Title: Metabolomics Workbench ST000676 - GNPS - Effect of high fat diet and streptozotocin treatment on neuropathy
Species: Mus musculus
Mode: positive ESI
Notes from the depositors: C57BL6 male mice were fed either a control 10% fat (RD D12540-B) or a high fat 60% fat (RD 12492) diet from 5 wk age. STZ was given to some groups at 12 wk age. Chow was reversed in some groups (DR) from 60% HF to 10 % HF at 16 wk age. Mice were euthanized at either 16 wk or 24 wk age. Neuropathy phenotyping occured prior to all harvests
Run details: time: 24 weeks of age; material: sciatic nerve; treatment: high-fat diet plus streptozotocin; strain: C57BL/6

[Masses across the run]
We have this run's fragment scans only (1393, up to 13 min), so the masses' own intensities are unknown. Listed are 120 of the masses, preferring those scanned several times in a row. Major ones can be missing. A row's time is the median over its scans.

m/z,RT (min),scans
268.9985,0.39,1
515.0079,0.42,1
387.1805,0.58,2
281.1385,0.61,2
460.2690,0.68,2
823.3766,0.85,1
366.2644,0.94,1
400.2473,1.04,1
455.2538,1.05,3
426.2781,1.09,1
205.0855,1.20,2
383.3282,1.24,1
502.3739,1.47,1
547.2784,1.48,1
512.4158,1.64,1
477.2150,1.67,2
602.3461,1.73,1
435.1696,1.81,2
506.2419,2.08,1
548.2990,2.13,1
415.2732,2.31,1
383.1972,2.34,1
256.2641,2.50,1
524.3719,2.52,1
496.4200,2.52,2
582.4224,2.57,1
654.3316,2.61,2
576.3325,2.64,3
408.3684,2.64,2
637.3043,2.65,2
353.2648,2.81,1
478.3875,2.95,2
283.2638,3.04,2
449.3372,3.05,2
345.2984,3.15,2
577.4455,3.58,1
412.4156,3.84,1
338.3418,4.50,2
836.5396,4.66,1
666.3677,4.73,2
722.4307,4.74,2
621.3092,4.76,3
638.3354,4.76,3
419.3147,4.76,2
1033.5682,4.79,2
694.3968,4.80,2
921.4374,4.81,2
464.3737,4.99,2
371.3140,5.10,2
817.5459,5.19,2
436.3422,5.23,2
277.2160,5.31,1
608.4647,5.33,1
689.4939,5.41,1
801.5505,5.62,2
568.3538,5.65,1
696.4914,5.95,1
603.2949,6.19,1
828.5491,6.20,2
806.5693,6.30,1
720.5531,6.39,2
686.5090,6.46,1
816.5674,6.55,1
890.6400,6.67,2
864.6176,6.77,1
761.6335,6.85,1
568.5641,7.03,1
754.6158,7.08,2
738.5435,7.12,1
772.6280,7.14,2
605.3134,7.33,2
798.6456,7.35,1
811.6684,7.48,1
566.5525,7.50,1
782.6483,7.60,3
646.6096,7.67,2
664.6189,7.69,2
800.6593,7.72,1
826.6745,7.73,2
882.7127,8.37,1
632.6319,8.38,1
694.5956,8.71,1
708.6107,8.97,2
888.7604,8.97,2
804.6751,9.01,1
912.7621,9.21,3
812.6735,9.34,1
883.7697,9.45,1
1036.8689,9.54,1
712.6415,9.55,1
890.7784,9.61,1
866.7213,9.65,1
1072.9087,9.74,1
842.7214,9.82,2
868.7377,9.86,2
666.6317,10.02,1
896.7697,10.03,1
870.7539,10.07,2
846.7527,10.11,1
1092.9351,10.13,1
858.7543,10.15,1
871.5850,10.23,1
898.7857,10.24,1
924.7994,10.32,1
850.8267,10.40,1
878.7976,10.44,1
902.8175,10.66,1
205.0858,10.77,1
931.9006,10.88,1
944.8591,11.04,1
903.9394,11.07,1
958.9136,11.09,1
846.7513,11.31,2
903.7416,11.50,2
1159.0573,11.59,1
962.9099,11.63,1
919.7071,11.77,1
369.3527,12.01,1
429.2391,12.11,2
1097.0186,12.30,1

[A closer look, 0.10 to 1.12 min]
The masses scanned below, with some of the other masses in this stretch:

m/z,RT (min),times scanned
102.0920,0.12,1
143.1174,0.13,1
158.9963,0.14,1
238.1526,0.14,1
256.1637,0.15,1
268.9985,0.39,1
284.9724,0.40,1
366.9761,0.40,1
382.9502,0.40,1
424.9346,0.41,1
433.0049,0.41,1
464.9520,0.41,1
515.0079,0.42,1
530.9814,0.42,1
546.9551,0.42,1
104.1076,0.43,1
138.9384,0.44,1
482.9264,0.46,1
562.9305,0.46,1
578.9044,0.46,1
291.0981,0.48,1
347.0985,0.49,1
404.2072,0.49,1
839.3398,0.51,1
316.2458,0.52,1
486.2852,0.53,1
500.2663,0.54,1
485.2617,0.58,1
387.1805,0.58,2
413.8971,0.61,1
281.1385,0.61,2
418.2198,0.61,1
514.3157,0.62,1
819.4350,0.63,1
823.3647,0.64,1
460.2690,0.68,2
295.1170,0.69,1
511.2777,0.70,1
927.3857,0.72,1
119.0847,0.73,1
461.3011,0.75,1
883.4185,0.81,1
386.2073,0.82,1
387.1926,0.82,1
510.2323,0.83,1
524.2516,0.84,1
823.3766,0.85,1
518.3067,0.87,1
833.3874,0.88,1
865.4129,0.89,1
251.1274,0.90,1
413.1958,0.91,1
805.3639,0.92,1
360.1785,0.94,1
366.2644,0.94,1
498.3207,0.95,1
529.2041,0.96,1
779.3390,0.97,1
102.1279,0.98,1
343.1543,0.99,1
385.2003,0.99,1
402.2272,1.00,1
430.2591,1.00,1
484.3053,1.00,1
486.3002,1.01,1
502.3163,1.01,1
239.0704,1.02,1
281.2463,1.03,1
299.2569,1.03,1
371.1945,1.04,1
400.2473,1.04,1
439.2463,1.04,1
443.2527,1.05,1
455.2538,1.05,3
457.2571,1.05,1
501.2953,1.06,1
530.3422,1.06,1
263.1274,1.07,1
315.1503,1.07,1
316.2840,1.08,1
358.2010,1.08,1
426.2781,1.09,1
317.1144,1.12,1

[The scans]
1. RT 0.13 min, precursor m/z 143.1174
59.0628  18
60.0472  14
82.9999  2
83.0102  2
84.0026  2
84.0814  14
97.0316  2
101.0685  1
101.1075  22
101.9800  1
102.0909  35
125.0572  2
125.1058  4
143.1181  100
The ion is C7H15N2O+.
Assigned peaks:
84.0814 = C5H10N+
101.1075 = C5H13N2+
102.0909 = C5H12NO+
143.1181 = C7H15N2O+ (precursor)

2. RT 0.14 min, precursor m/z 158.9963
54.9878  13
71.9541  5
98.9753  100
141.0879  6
Likely inorganic or metal-containing ion.

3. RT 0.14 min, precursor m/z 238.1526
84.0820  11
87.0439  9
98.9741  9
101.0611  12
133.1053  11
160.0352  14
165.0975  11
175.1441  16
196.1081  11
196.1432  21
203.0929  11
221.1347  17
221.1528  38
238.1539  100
Losses from the precursor: C2H2O to 196.1432. By mass alone: 87.0439 C4H7O2+.

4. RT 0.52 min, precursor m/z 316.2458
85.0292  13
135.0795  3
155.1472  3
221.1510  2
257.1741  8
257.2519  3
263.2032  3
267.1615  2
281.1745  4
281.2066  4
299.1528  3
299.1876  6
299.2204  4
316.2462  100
[M+H]+ of CAR 10:0, C17H33NO4 (rule-based lipid annotation).
Assigned peaks:
85.0292 = C4H5O2+
135.0795 = C9H11O+
257.1741 = C14H25O4+
299.2204 = C17H31O4+
316.2462 = C17H34NO4+ (precursor)

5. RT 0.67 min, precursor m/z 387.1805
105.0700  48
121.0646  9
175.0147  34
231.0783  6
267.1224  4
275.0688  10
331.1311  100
Candidate ion formulas, none certain: C20H24FN4O3+ 0.10. By mass alone: 105.0700 C8H9+.

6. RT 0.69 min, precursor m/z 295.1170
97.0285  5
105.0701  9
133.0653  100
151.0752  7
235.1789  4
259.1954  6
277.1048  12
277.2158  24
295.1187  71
The ion is C15H19O6+. A better scan would help confirm this.
Assigned peaks:
97.0285 = C5H5O2+
105.0701 = C8H9+
133.0653 = C9H9O+
151.0752 = C9H11O2+
277.1048 = C15H17O5+
295.1187 = C15H19O6+ (precursor)

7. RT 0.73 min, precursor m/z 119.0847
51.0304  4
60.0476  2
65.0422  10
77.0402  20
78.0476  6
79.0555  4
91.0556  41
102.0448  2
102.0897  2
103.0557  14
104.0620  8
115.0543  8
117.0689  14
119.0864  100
Ion formula probably C9H11+. May be an in-source fragment.

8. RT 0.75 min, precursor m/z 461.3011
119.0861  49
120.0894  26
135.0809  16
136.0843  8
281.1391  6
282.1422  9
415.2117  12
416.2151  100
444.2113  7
Ion formula probably C26H41N2O5+. This spectrum alone may not be enough to confirm it.

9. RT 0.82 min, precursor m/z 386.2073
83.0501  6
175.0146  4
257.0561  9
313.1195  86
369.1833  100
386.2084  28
Ion formula probably C19H33NO5P+.
Assigned peaks:
83.0501 = C5H7O+
175.0146 = C6H8O4P+
257.0561 = C11H14O5P+
313.1195 = C15H22O5P+
369.1833 = C19H30O5P+
386.2084 = C19H33NO5P+ (precursor)

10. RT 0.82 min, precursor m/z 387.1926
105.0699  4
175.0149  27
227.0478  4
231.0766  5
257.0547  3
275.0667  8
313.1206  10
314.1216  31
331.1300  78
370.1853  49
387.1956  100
Losses from the precursor: C4H8 to 331.1300. By mass alone: 105.0699 C8H9+.

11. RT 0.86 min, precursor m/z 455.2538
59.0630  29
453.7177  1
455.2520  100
Ion formula probably C26H35N2O5+. Another ion of the same compound would help confirm this.

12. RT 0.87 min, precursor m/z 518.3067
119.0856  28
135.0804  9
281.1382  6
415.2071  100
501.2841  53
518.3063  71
Candidate ion formulas, none certain: C27H45NNaO7+ 0.31; C22H49NO10P+ 0.16. By mass alone: 119.0856 C9H11+.

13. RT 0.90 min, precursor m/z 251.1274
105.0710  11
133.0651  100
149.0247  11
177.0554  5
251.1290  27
Ion C14H19O4+, likely [M+H]+ of C14H18O4; structure open. Class: Benzene and substituted derivatives.
Assigned peaks:
133.0651 = C9H9O+
177.0554 = C10H9O3+
251.1290 = C14H19O4+ (precursor)

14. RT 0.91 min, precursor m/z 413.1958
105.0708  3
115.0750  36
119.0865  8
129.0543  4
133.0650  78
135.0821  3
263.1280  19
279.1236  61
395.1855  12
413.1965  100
Ion C24H29O6+, likely [M+H]+ of C24H28O6; structure open.
Assigned peaks:
115.0750 = C6H11O2+
129.0543 = C6H9O3+
133.0650 = C9H9O+
263.1280 = C15H19O4+
279.1236 = C15H19O5+
395.1855 = C24H27O5+
413.1965 = C24H29O6+ (precursor)

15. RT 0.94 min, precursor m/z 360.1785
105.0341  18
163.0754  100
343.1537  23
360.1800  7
[M+NH4]+ of C20H22O5; a weak lead is Di(propylene glycol) dibenzoate, CC(COCC(C)OC(=O)c1ccccc1)OC(=O)c1ccccc1 or something close to it.
Chance of each structure for C20H22O5 [M+NH4]+:
Di(propylene glycol) dibenzoate, CC(COCC(C)OC(=O)c1ccccc1)OC(=O)c1ccccc1: 0.40
3-(3-benzoyloxypropoxy)propyl benzoate, O=C(OCCCOCCCOC(=O)c1ccccc1)c1ccccc1: 0.08
2-(2-benzoyloxypropoxy)propyl benzoate, CC(COC(=O)c1ccccc1)OCC(C)OC(=O)c1ccccc1: 0.04
2-(1-benzoyloxypropan-2-yloxy)propyl benzoate, CC(COC(=O)c1ccccc1)OC(C)COC(=O)c1ccccc1: 0.03
not listed: 0.45
Assigned peaks:
105.0341 = C7H5O+
163.0754 = C10H11O2+
343.1537 = C20H23O5+
360.1800 = C20H26NO5+ (precursor)

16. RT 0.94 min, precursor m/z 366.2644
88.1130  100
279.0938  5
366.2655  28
Ion formula probably C21H36NO4+.
Assigned peaks:
88.1130 = C5H14N+
366.2655 = C21H36NO4+ (precursor)

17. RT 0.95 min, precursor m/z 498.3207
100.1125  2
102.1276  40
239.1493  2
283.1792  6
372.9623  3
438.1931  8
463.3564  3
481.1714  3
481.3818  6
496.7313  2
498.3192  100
Candidate ion formulas, none certain: C30H44NO5+ 0.12. By mass alone: 102.1276 C6H16N+.

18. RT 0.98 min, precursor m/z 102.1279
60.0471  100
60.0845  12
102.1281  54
Ion formula probably C6H16N+.

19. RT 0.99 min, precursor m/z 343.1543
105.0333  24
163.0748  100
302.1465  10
Elutes with scan 15, and together they fit one molecule, C20H22O5, as [M+NH4]+ there and [M+H]+ here. Tentatively Di(propylene glycol) dibenzoate, CC(COCC(C)OC(=O)c1ccccc1)OC(=O)c1ccccc1 (C20H22O5, [M+H]+). Class: Benzene and substituted derivatives.
Chance of each structure for C20H22O5 [M+H]+:
Di(propylene glycol) dibenzoate, CC(COCC(C)OC(=O)c1ccccc1)OC(=O)c1ccccc1: 0.69
2-(2-benzoyloxypropoxy)propyl benzoate, CC(COC(=O)c1ccccc1)OCC(C)OC(=O)c1ccccc1: 0.09
3-(3-benzoyloxypropoxy)propyl benzoate, O=C(OCCCOCCCOC(=O)c1ccccc1)c1ccccc1: 0.08
2-(1-benzoyloxypropan-2-yloxy)propyl benzoate, CC(COC(=O)c1ccccc1)OC(C)COC(=O)c1ccccc1: 0.08
not listed: 0.06
Assigned peaks:
105.0333 = C7H5O+
163.0748 = C10H11O2+

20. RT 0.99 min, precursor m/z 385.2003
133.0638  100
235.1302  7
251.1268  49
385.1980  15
Ion C23H29O5+, likely [M+H]+ of C23H28O5; structure open.
Assigned peaks:
133.0638 = C9H9O+
251.1268 = C14H19O4+
385.1980 = C23H29O5+ (precursor)

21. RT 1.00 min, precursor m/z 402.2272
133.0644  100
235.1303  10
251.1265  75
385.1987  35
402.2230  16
Appears at about the same time as scan 20, and together they fit one molecule, C23H28O5, as [M+H]+ there and [M+NH4]+ here. So this ion is probably C23H32NO5+.
Assigned peaks:
133.0644 = C9H9O+
251.1265 = C14H19O4+
385.1987 = C23H29O5+
402.2230 = C23H32NO5+ (precursor)

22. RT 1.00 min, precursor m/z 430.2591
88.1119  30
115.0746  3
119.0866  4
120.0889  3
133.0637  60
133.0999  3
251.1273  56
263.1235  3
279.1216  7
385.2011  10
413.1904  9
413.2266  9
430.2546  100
Losses from the precursor: C2H7N to 385.2011. By mass alone: 88.1119 C5H14N+.

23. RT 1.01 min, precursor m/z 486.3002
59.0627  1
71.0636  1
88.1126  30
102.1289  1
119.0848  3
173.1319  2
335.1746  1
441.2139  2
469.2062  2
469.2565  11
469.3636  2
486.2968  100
By mass alone: 173.1319 C13H17+, 119.0848 C9H11+, 88.1126 C5H14N+.

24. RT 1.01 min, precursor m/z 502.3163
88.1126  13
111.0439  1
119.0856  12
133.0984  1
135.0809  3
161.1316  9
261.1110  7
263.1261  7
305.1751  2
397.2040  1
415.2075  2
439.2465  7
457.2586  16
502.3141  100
Precursor ion composition C29H44NO6+; no structure assigned.
Assigned peaks:
88.1126 = C5H14N+
111.0439 = C6H7O2+
119.0856 = C9H11+
135.0809 = C9H11O+
161.1316 = C12H17+
261.1110 = C15H17O4+
263.1261 = C15H19O4+
305.1751 = C18H25O4+
415.2075 = C24H31O6+
439.2465 = C27H35O5+
457.2586 = C27H37O6+
502.3141 = C29H44NO6+ (precursor)

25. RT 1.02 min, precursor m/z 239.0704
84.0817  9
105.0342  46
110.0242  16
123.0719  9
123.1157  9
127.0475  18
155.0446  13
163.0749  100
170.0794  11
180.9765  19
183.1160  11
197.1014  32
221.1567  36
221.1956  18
Ion formula probably C15H11O3+. This spectrum alone may not be enough to confirm it.

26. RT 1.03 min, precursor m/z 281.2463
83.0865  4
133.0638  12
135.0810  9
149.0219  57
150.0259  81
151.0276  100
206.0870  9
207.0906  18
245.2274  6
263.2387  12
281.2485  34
Ion formula probably C18H33O2+. May be an in-source fragment. Much of the strong signal is not assigned to this ion.

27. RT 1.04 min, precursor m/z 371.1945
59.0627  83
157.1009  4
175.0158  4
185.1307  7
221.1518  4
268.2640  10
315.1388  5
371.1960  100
Ion formula probably C21H27N2O4+. Another ion of the same compound would help confirm this.

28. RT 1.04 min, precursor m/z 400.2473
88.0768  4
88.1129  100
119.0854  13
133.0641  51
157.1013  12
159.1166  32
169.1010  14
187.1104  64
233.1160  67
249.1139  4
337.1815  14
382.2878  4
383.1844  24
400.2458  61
Ion formula probably C22H35NNaO4+. Another ion of the same compound would help confirm this.
Assigned peaks:
88.1129 = C5H14N+
119.0854 = C9H11+
133.0641 = C9H9O+
157.1013 = C12H13+
159.1166 = C12H15+
169.1010 = C13H13+
187.1104 = C13H15O+
233.1160 = C14H17O3+
400.2458 = C22H35NNaO4+ (precursor)

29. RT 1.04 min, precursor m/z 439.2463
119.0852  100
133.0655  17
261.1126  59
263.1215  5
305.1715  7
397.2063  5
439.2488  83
Ion formula probably C27H35O5+.
Assigned peaks:
119.0852 = C9H11+
133.0655 = C9H9O+
261.1126 = C15H17O4+
439.2488 = C27H35O5+ (precursor)

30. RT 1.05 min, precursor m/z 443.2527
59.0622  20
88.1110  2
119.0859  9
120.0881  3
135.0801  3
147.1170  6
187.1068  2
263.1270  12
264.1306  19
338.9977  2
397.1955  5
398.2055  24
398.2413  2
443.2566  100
By mass alone: 147.1170 C11H15+, 119.0859 C9H11+, 88.1110 C5H14N+.

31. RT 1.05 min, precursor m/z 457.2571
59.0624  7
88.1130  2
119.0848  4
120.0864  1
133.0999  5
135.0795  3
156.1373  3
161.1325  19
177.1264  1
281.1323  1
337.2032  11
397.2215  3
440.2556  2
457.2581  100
Ion formula probably C27H37O6+. Another ion of the same compound would help confirm this.
Assigned peaks:
119.0848 = C9H11+
133.0999 = C10H13+
135.0795 = C9H11O+
161.1325 = C12H17+
177.1264 = C12H17O+
440.2556 = C27H36O5+•
457.2581 = C27H37O6+ (precursor)

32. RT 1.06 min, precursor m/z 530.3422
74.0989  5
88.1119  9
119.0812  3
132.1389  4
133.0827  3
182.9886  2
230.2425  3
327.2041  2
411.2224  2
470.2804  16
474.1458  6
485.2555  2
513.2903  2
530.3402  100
Ion formula probably C29H49NNaO6+. A better scan would help confirm this.

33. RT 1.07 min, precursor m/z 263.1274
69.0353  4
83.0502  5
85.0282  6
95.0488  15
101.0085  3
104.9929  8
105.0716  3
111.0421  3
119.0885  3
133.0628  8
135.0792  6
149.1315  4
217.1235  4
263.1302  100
By mass alone: 149.1315 C11H17+, 85.0282 C4H5O2+.

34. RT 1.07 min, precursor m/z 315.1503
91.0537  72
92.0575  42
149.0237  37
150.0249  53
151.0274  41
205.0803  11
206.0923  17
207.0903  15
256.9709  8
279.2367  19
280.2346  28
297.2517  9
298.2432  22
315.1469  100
Ion formula probably C19H21O4+. The selected precursor is its M+2 isotope peak.

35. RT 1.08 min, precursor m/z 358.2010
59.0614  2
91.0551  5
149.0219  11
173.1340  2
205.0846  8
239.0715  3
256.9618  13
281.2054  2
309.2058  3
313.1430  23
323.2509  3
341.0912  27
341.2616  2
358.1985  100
Losses from the precursor: C2H7N to 313.1430. By mass alone: 91.0551 C7H7+, 59.0614 C2H7N2+. Possible markers: 91.0551 (benzyl or tropylium).

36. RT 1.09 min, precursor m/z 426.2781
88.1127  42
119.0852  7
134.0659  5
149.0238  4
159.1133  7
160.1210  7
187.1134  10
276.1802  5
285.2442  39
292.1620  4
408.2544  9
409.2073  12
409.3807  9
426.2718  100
By mass alone: 119.0852 C9H11+, 88.1127 C5H14N+.

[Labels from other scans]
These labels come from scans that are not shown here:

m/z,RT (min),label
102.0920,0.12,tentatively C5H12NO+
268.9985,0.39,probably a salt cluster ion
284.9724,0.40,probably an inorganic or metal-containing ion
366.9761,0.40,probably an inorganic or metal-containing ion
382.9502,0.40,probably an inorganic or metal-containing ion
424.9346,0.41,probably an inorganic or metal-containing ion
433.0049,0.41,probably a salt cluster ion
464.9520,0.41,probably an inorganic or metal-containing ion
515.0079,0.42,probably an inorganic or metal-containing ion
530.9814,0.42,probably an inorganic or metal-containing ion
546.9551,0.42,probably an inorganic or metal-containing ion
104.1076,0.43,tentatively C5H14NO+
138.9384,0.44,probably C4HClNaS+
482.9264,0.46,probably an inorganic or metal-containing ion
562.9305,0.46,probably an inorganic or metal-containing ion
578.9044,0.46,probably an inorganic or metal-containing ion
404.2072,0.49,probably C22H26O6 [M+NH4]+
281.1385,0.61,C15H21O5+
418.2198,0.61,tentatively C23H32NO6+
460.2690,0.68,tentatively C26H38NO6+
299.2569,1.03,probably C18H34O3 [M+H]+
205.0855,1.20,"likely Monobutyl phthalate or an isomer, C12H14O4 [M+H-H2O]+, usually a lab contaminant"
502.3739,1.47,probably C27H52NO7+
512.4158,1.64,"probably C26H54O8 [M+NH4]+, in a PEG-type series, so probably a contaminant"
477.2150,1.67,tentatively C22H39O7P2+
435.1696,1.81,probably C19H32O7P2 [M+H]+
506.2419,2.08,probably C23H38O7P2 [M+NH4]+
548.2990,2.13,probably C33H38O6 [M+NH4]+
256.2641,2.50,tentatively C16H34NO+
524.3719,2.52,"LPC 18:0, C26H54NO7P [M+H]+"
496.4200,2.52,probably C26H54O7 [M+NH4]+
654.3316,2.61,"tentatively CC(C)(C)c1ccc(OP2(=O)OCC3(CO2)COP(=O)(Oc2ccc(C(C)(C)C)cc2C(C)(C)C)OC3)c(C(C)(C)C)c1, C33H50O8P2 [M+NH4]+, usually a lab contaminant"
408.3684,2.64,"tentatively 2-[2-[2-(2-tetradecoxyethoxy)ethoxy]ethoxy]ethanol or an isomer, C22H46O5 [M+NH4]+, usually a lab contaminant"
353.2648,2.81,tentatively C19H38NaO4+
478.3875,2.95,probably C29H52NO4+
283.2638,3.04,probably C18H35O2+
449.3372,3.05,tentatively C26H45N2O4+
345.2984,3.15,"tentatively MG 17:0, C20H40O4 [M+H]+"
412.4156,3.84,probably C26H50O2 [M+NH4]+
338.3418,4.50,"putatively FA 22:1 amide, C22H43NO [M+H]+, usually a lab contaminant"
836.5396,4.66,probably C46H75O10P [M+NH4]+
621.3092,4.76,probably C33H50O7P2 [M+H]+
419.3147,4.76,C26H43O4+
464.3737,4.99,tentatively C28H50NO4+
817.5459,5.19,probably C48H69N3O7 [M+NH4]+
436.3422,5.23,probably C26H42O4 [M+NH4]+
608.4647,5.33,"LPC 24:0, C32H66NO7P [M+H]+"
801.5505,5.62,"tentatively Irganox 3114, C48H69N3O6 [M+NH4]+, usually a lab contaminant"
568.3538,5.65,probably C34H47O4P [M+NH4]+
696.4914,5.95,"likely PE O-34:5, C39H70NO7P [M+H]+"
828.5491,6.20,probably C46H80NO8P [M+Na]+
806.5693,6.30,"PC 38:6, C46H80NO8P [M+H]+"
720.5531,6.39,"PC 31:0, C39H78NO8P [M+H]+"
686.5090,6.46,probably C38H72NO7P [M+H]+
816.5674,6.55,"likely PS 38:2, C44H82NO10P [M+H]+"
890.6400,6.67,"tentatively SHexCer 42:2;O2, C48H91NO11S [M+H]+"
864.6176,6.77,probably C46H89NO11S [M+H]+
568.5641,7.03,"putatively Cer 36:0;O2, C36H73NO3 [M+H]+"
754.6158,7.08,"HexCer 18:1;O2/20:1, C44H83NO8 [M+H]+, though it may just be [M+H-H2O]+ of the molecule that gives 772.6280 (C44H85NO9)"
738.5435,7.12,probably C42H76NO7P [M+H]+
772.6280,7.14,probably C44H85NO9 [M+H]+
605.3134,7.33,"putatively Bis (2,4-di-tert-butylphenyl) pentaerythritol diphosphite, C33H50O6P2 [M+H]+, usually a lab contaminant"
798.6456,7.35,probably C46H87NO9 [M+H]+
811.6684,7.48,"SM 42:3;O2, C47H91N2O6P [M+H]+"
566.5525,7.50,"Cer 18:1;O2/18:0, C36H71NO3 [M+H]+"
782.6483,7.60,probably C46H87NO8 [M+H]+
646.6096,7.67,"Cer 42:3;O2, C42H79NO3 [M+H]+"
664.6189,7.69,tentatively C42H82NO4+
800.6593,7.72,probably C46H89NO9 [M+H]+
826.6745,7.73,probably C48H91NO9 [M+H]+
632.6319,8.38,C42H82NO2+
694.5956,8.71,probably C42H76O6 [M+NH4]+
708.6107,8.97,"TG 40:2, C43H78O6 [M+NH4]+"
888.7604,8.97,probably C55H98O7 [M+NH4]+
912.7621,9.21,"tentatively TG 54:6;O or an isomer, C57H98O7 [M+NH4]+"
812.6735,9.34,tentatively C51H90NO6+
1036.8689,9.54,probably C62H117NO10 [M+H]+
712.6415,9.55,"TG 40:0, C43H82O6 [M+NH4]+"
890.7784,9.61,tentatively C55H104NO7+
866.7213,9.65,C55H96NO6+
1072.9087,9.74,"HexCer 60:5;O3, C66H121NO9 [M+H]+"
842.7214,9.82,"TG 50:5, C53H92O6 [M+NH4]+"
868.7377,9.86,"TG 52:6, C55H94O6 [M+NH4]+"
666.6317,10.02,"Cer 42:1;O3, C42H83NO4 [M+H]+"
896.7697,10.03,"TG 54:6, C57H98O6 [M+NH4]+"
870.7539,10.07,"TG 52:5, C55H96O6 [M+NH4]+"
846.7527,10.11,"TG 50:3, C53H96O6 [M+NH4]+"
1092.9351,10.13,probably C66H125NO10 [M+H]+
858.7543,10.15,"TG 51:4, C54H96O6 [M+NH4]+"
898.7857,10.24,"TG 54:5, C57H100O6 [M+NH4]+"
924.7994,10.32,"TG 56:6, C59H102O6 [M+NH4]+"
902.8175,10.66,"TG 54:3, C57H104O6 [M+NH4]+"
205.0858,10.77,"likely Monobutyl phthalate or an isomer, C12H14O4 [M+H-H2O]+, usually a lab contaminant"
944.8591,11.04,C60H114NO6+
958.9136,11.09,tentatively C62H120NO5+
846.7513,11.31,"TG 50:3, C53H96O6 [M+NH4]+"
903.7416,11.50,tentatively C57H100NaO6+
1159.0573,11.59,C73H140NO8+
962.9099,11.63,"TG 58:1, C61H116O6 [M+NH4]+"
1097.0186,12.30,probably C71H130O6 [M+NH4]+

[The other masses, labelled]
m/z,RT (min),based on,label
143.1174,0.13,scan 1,C7H15N2O+
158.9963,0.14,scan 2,probably an inorganic or metal-containing ion
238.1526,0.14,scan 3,unlabelled
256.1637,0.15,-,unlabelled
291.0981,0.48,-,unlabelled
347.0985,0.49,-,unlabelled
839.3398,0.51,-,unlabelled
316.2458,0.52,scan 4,"CAR 10:0, C17H33NO4 [M+H]+"
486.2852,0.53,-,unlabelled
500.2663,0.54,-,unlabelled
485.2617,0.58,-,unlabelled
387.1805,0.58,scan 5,unlabelled
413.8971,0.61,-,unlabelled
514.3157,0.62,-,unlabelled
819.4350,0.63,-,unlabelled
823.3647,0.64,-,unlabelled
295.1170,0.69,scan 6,probably C15H19O6+
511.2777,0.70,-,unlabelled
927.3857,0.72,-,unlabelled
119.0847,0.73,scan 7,tentatively C9H11+
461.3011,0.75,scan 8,tentatively C26H41N2O5+
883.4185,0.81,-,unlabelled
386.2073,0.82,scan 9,tentatively C19H33NO5P+
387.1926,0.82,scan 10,unlabelled
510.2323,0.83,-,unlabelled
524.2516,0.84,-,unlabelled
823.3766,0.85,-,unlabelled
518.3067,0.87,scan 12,unlabelled
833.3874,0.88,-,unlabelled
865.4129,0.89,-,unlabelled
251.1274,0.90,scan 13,probably C14H18O4 [M+H]+
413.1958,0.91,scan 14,probably C24H28O6 [M+H]+
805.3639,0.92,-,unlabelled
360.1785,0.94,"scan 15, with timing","probably [M+NH4]+ of the molecule that gives 343.1543 (tentatively Di(propylene glycol) dibenzoate), usually a lab contaminant"
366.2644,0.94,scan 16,tentatively C21H36NO4+
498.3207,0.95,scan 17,unlabelled
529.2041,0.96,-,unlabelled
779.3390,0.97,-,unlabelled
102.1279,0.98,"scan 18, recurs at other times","tentatively C6H16N+ (perhaps background, or a peak's tail)"
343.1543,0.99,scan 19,"tentatively Di(propylene glycol) dibenzoate, C20H22O5 [M+H]+, usually a lab contaminant"
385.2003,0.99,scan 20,probably C23H28O5 [M+H]+
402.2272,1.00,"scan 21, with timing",probably [M+NH4]+ of the molecule that gives 385.2003 (C23H28O5)
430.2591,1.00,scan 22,unlabelled
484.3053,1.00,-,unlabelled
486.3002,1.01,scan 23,unlabelled
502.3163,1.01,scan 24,C29H44NO6+
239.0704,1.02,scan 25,tentatively C15H11O3+
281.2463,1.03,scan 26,tentatively C18H33O2+ (the spectrum may be mixed)
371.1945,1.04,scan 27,tentatively C21H27N2O4+
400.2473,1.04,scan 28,tentatively C22H35NNaO4+
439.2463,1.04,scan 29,tentatively C27H35O5+
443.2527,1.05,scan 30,unlabelled
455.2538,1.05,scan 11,tentatively C26H35N2O5+
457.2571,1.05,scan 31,tentatively C27H37O6+
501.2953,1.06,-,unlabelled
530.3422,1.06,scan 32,tentatively C29H49NNaO6+
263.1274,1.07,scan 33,unlabelled
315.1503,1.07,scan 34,perhaps an isotope peak of C19H21O4+
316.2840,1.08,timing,probably [M+NH4]+ of the molecule that gives 299.2569 (C18H34O3)
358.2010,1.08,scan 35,unlabelled
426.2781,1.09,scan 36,unlabelled
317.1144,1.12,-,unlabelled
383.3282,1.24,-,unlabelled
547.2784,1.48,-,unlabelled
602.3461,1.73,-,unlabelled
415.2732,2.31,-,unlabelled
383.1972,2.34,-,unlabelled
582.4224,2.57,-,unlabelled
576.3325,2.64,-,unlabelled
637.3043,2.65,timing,"probably [M+H]+ of the molecule that gives 654.3316 (C33H50O8P2), usually a lab contaminant"
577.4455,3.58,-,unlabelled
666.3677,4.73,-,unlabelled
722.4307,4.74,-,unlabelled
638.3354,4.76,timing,probably [M+NH4]+ of the molecule that gives 621.3092 (C33H50O7P2)
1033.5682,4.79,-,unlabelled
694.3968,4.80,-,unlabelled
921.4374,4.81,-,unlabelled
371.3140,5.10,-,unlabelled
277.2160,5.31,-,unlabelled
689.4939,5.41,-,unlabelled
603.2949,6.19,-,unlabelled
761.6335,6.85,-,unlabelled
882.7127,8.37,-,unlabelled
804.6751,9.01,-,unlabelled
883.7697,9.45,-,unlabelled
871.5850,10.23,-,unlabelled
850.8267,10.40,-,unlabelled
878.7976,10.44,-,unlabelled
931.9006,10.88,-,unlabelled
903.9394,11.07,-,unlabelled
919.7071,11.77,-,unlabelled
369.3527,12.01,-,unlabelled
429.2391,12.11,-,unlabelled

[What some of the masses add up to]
- At 0.99 min, 2 masses probably come from one molecule, tentatively Di(propylene glycol) dibenzoate (C20H22O5), usually a lab contaminant: 343.1543 [M+H]+ and 360.1785 [M+NH4]+.
- At 0.99 min, 2 masses probably come from one molecule, C23H28O5: 385.2003 [M+H]+ and 402.2272 [M+NH4]+.
- At 1.03 min, 2 masses probably come from one molecule, C18H34O3: 299.2569 [M+H]+ and 316.2840 [M+NH4]+.
- At 2.61 min, 2 masses probably come from one molecule, tentatively CC(C)(C)c1ccc(OP2(=O)OCC3(CO2)COP(=O)(Oc2ccc(C(C)(C)C)cc2C(C)(C)C)OC3)c(C(C)(C)C)c1 (C33H50O8P2), usually a lab contaminant: 654.3316 [M+NH4]+ and 637.3043 [M+H]+.
- At 4.76 min, 2 masses probably come from one molecule, C33H50O7P2: 621.3092 [M+H]+ and 638.3354 [M+NH4]+.